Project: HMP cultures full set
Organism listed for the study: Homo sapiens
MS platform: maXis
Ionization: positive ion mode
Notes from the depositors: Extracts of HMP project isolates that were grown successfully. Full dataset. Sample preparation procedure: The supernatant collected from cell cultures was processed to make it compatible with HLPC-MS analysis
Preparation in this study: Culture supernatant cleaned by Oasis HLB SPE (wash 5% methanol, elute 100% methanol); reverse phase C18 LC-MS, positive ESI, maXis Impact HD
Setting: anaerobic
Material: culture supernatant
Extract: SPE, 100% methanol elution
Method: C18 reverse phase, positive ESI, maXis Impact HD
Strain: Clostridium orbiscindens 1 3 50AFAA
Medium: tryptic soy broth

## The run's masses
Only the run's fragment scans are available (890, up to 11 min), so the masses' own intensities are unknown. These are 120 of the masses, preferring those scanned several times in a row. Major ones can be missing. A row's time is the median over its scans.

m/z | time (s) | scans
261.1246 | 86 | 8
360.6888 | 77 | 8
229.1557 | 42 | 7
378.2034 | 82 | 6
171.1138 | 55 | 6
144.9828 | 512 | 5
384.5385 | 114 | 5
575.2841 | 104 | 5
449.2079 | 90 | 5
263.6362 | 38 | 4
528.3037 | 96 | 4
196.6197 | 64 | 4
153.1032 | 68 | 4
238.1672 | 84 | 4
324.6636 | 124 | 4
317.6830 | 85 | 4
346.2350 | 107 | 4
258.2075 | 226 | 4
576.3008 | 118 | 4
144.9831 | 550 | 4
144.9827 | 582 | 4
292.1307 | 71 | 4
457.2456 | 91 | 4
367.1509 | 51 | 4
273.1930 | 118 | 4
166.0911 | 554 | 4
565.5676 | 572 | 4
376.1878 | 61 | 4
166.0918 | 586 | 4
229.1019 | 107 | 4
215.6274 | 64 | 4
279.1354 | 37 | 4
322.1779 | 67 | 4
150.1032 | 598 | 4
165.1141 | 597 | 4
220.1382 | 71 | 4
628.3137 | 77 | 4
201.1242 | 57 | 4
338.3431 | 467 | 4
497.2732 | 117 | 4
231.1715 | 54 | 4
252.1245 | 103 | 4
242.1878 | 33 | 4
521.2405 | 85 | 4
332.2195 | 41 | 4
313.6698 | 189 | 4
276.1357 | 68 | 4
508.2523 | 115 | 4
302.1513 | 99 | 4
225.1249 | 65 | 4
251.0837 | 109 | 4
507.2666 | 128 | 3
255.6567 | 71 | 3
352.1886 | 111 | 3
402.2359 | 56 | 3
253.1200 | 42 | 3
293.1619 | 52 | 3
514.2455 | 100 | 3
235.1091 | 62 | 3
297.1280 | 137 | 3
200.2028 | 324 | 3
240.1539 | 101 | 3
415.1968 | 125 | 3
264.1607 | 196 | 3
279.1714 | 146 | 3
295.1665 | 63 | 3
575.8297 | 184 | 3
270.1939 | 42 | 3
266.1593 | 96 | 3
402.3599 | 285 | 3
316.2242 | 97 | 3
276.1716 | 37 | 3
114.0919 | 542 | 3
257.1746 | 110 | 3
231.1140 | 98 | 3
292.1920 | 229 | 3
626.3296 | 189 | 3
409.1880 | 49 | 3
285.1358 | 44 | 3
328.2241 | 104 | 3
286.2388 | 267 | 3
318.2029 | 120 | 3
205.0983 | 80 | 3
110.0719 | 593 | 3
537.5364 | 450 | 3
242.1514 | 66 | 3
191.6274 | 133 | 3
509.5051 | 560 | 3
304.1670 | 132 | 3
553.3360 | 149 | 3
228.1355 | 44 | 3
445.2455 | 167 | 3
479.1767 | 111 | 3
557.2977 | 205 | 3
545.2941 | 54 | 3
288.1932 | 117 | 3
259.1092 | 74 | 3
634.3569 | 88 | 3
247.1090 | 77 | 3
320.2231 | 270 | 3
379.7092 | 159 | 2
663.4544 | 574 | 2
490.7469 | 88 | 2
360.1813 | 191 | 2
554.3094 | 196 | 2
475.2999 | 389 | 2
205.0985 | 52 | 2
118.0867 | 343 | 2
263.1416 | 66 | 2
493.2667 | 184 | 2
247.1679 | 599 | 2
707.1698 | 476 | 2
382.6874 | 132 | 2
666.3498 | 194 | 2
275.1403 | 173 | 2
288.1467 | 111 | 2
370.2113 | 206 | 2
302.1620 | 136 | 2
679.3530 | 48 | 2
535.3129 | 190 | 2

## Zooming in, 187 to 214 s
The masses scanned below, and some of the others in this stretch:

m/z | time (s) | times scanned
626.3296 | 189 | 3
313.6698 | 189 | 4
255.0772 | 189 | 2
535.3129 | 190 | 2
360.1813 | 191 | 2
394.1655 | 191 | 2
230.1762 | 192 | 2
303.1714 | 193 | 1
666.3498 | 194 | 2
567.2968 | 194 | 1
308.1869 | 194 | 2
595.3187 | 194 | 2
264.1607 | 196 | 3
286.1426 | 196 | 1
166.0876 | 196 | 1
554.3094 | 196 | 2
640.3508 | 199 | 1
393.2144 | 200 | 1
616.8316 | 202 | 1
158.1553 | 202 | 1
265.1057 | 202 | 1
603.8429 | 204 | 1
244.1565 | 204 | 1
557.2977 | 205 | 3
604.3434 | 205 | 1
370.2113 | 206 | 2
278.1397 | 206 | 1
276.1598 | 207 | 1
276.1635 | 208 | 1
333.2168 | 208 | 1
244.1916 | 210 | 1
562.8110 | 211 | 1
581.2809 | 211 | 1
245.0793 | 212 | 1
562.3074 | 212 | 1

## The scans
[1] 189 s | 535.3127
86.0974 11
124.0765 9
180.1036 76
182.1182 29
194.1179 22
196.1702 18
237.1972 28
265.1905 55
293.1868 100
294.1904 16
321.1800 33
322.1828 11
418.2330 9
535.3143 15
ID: By mass alone: 86.0974 C5H12N+. No confident formula. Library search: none.

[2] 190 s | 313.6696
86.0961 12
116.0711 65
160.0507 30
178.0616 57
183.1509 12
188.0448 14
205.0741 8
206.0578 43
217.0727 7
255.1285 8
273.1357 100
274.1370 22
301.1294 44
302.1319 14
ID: By mass alone: 86.0961 C5H12N+. No confident formula. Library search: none.

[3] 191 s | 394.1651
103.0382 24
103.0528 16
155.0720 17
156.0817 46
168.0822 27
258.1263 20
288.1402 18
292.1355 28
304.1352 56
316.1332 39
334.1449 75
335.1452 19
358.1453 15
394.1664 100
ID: Tentative composition C23H24NO5+.
Annotated peaks:
  155.0720 C8H11O3+
  156.0817 C11H10N+
  168.0822 C12H10N+
  258.1263 C16H18O3+•
  288.1402 C20H18NO+
  292.1355 C19H18NO2+
  304.1352 C20H18NO2+ (loss of C3H6O3)
  316.1332 C21H18NO2+ (loss of C2H6O3)
  334.1449 C21H20NO3+ (loss of C2H4O2)
  358.1453 C23H20NO3+ (loss of 2 H2O)
  394.1664 C23H24NO5+ precursor

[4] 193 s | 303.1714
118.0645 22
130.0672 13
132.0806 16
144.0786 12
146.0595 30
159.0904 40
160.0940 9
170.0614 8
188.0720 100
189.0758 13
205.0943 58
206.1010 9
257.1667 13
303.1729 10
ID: Ion C17H23N2O3+, likely [M+H]+ of C17H22N2O3; structure open. This scan alone may not settle the call.
Annotated peaks:
  132.0806 C9H10N+
  170.0614 C11H8NO+
  188.0720 C11H10NO2+
  257.1667 C16H21N2O+ (loss of CH2O2)
  303.1729 C17H23N2O3+ precursor
Ranked candidates for C17H22N2O3 [M+H]+:
  2-(hexanoylamino)-3-(1H-indol-3-yl)propanoic acid, CCCCCC(=O)NC(Cc1c[nH]c2ccccc12)C(=O)O (in silico) 4%
  3-(1H-indol-3-yl)-2-(3-methylpentanoylamino)propanoic acid, CCC(C)CC(=O)NC(Cc1c[nH]c2ccccc12)C(=O)O 3%
  3-(1H-indol-3-yl)-2-(4-methylpentanoylamino)propanoic acid, CC(C)CCC(=O)NC(Cc1c[nH]c2ccccc12)C(=O)O (in silico) 3%
  not listed 90%

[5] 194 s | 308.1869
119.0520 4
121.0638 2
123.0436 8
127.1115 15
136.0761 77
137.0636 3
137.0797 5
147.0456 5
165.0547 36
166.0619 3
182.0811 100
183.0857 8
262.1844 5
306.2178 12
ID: [M+H]+ of C17H25NO4; best candidate, uncertain: Tyr-C8:0, CCCCCCCC(=O)NC(Cc1ccc(O)cc1)C(=O)O. Likely class: Carboxylic acids and derivatives.
Annotated peaks:
  127.1115 C8H15O+
  136.0761 C8H10NO+
  147.0456 C9H7O2+
  165.0547 C9H9O3+
  182.0811 C9H12NO3+
Ranked candidates for C17H25NO4 [M+H]+:
  Tyr-C8:0, CCCCCCCC(=O)NC(Cc1ccc(O)cc1)C(=O)O 63%
  not listed 37%

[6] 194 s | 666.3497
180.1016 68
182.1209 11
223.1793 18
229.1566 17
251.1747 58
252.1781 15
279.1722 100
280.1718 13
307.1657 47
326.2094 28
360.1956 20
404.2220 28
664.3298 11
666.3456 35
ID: Tentative composition C35H48N5O8+.
Annotated peaks:
  180.1016 C8H12N4O+•
  223.1793 C8H23N4O3+
  229.1566 C11H21N2O3+
  279.1722 C15H23N2O3+
  280.1718 C19H22NO+
  326.2094 C16H28N3O4+
  666.3456 C35H48N5O8+ precursor

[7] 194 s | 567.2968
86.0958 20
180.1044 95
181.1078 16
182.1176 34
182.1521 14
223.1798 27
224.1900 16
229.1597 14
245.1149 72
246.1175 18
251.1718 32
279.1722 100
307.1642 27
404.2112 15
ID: By mass alone: 86.0958 C5H12N+. No confident formula. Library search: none.

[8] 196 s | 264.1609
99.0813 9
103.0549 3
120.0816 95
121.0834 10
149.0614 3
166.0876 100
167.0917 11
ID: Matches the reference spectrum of Phe-C6:0. Formula C15H21NO3, ion [M+H]+, structure CCCCCC(=O)NC(Cc1ccccc1)C(=O)O.
Annotated peaks:
  99.0813 C6H11O+ (piece *C(=O)CCCCC)
  103.0549 C8H7+
  149.0614 C9H9O2+ (piece *C(Cc1ccccc1)C(=O)O)
  166.0876 C9H12NO2+ (piece *NC(Cc1ccccc1)C(=O)O)

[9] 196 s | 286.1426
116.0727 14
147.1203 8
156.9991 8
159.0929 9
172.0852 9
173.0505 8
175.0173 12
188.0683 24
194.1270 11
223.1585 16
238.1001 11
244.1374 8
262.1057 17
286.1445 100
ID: Comes out with scan 8, and the two masses fit one molecule, C15H21NO3, as [M+H]+ there and [M+Na]+ here. So this ion is probably C15H21NNaO3+.

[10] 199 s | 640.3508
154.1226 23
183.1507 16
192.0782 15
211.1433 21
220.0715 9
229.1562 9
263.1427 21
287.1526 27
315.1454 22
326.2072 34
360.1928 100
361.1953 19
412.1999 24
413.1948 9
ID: Ion C32H46N7O7+, likely [M+H]+ of C32H45N7O7; structure open.
Annotated peaks:
  154.1226 C9H16NO+
  183.1507 C10H19N2O+
  192.0782 C9H10N3O2+
  211.1433 C9H17N5O+•
  229.1562 C11H21N2O3+
  412.1999 C21H26N5O4+
  413.1948 C20H25N6O4+

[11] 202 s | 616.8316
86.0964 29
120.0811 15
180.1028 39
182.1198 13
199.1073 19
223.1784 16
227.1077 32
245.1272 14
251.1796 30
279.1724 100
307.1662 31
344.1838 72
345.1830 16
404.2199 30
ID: By mass alone: 86.0964 C5H12N+. No confident formula. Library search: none.

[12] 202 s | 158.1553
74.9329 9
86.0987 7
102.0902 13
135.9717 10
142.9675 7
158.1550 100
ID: The ion is C9H20NO+. This scan alone may not settle the call.

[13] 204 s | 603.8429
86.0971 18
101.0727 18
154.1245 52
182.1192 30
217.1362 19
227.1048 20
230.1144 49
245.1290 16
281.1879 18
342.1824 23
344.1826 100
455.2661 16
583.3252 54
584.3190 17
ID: By mass alone: 154.1245 C9H16NO+, 86.0971 C5H12N+. No confident formula. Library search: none.

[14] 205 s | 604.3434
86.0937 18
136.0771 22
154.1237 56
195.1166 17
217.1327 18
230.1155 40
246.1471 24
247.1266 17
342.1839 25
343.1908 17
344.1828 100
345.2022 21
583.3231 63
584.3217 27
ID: By mass alone: 136.0771 C8H10NO+. No confident formula. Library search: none.

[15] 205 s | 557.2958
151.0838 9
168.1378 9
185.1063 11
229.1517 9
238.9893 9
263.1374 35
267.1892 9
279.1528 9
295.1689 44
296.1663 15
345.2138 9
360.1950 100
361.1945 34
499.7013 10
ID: Tentative composition C29H41N4O7+. This scan alone may not settle the call.
Annotated peaks:
  263.1374 C9H19N4O5+
  296.1663 C19H22NO2+
  345.2138 C15H29N4O5+
  360.1950 C19H26N3O4+
  361.1945 C23H25N2O2+

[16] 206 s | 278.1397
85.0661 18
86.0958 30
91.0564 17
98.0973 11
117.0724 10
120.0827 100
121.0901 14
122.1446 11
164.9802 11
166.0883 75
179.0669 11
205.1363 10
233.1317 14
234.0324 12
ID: Ion C15H20NO4+, likely [M+H]+ of C15H19NO4; structure open. Some main peaks are unassigned, so the spectrum may be mixed.

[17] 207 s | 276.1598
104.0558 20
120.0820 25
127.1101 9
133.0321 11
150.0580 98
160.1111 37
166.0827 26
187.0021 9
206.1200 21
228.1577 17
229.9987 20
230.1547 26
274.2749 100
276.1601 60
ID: Precursor loses CH2O2 to 230.1547, CH4S to 228.1577. No confident formula. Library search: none.

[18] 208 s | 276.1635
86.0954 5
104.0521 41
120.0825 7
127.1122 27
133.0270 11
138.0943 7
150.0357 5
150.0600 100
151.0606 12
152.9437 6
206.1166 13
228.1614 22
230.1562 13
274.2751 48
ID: Precursor loses CH4S to 228.1614. No confident formula. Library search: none.

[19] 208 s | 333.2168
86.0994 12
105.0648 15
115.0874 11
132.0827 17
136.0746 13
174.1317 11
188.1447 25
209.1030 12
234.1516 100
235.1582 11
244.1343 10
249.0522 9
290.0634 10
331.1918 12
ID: Ion C19H29N2O3+, likely [M+H]+ of C19H28N2O3; structure open. This scan alone may not settle the call.
Annotated peaks:
  115.0874 C5H11N2O+
  188.1447 C13H18N+
  234.1516 C14H20NO2+ (loss of C5H9NO)
  235.1582 C14H21NO2+•
  244.1343 C15H18NO2+ (loss of C4H11NO)

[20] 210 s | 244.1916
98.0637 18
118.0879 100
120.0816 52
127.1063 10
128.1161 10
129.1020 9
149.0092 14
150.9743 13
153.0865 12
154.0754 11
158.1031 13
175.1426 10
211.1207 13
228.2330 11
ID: The ion is C13H26NO3+.
Annotated peaks:
  118.0879 C5H12NO2+

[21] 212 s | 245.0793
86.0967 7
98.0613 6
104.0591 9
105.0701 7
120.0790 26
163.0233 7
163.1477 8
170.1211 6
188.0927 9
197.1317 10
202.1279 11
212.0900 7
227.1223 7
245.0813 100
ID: Precursor loses C2H8NO4P to 104.0591. By mass alone: 105.0701 C8H9+, 98.0613 C5H8NO+, 86.0967 C5H12N+. No confident formula. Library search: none.

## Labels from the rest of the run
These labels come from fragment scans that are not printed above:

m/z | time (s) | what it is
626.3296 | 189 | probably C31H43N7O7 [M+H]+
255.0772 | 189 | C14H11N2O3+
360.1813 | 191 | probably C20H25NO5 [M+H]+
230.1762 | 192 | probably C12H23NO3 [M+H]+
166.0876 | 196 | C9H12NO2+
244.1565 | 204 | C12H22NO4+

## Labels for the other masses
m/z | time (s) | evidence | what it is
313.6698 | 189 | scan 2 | unknown
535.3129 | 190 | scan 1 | unknown
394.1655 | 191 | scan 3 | tentatively C23H24NO5+
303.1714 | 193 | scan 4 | probably C17H22N2O3 [M+H]+
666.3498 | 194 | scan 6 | tentatively C35H48N5O8+
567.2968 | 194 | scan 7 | unknown
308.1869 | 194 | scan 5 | tentatively Tyr-C8:0, C17H25NO4 [M+H]+
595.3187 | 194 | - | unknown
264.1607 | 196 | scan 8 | putatively Phe-C6:0, C15H21NO3 [M+H]+
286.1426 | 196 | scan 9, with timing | probably [M+Na]+ of the molecule that gives 264.1607 (putatively Phe-C6:0)
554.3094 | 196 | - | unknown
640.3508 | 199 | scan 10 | probably C32H45N7O7 [M+H]+
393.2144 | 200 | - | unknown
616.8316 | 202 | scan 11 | unknown
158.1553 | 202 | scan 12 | probably C9H20NO+
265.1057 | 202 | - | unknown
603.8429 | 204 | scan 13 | unknown
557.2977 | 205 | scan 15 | tentatively C29H41N4O7+
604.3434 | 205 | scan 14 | unknown
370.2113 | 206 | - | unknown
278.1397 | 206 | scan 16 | probably C15H19NO4 [M+H]+ (the spectrum may be mixed)
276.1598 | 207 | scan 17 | unknown
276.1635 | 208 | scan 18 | unknown
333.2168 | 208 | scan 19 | probably C19H28N2O3 [M+H]+
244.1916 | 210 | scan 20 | C13H26NO3+
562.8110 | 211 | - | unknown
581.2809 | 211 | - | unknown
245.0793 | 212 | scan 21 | unknown
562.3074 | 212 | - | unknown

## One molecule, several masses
- At 196 s, 2 masses probably come from one molecule, putatively Phe-C6:0 (C15H21NO3): 264.1607 [M+H]+ and 286.1426 [M+Na]+.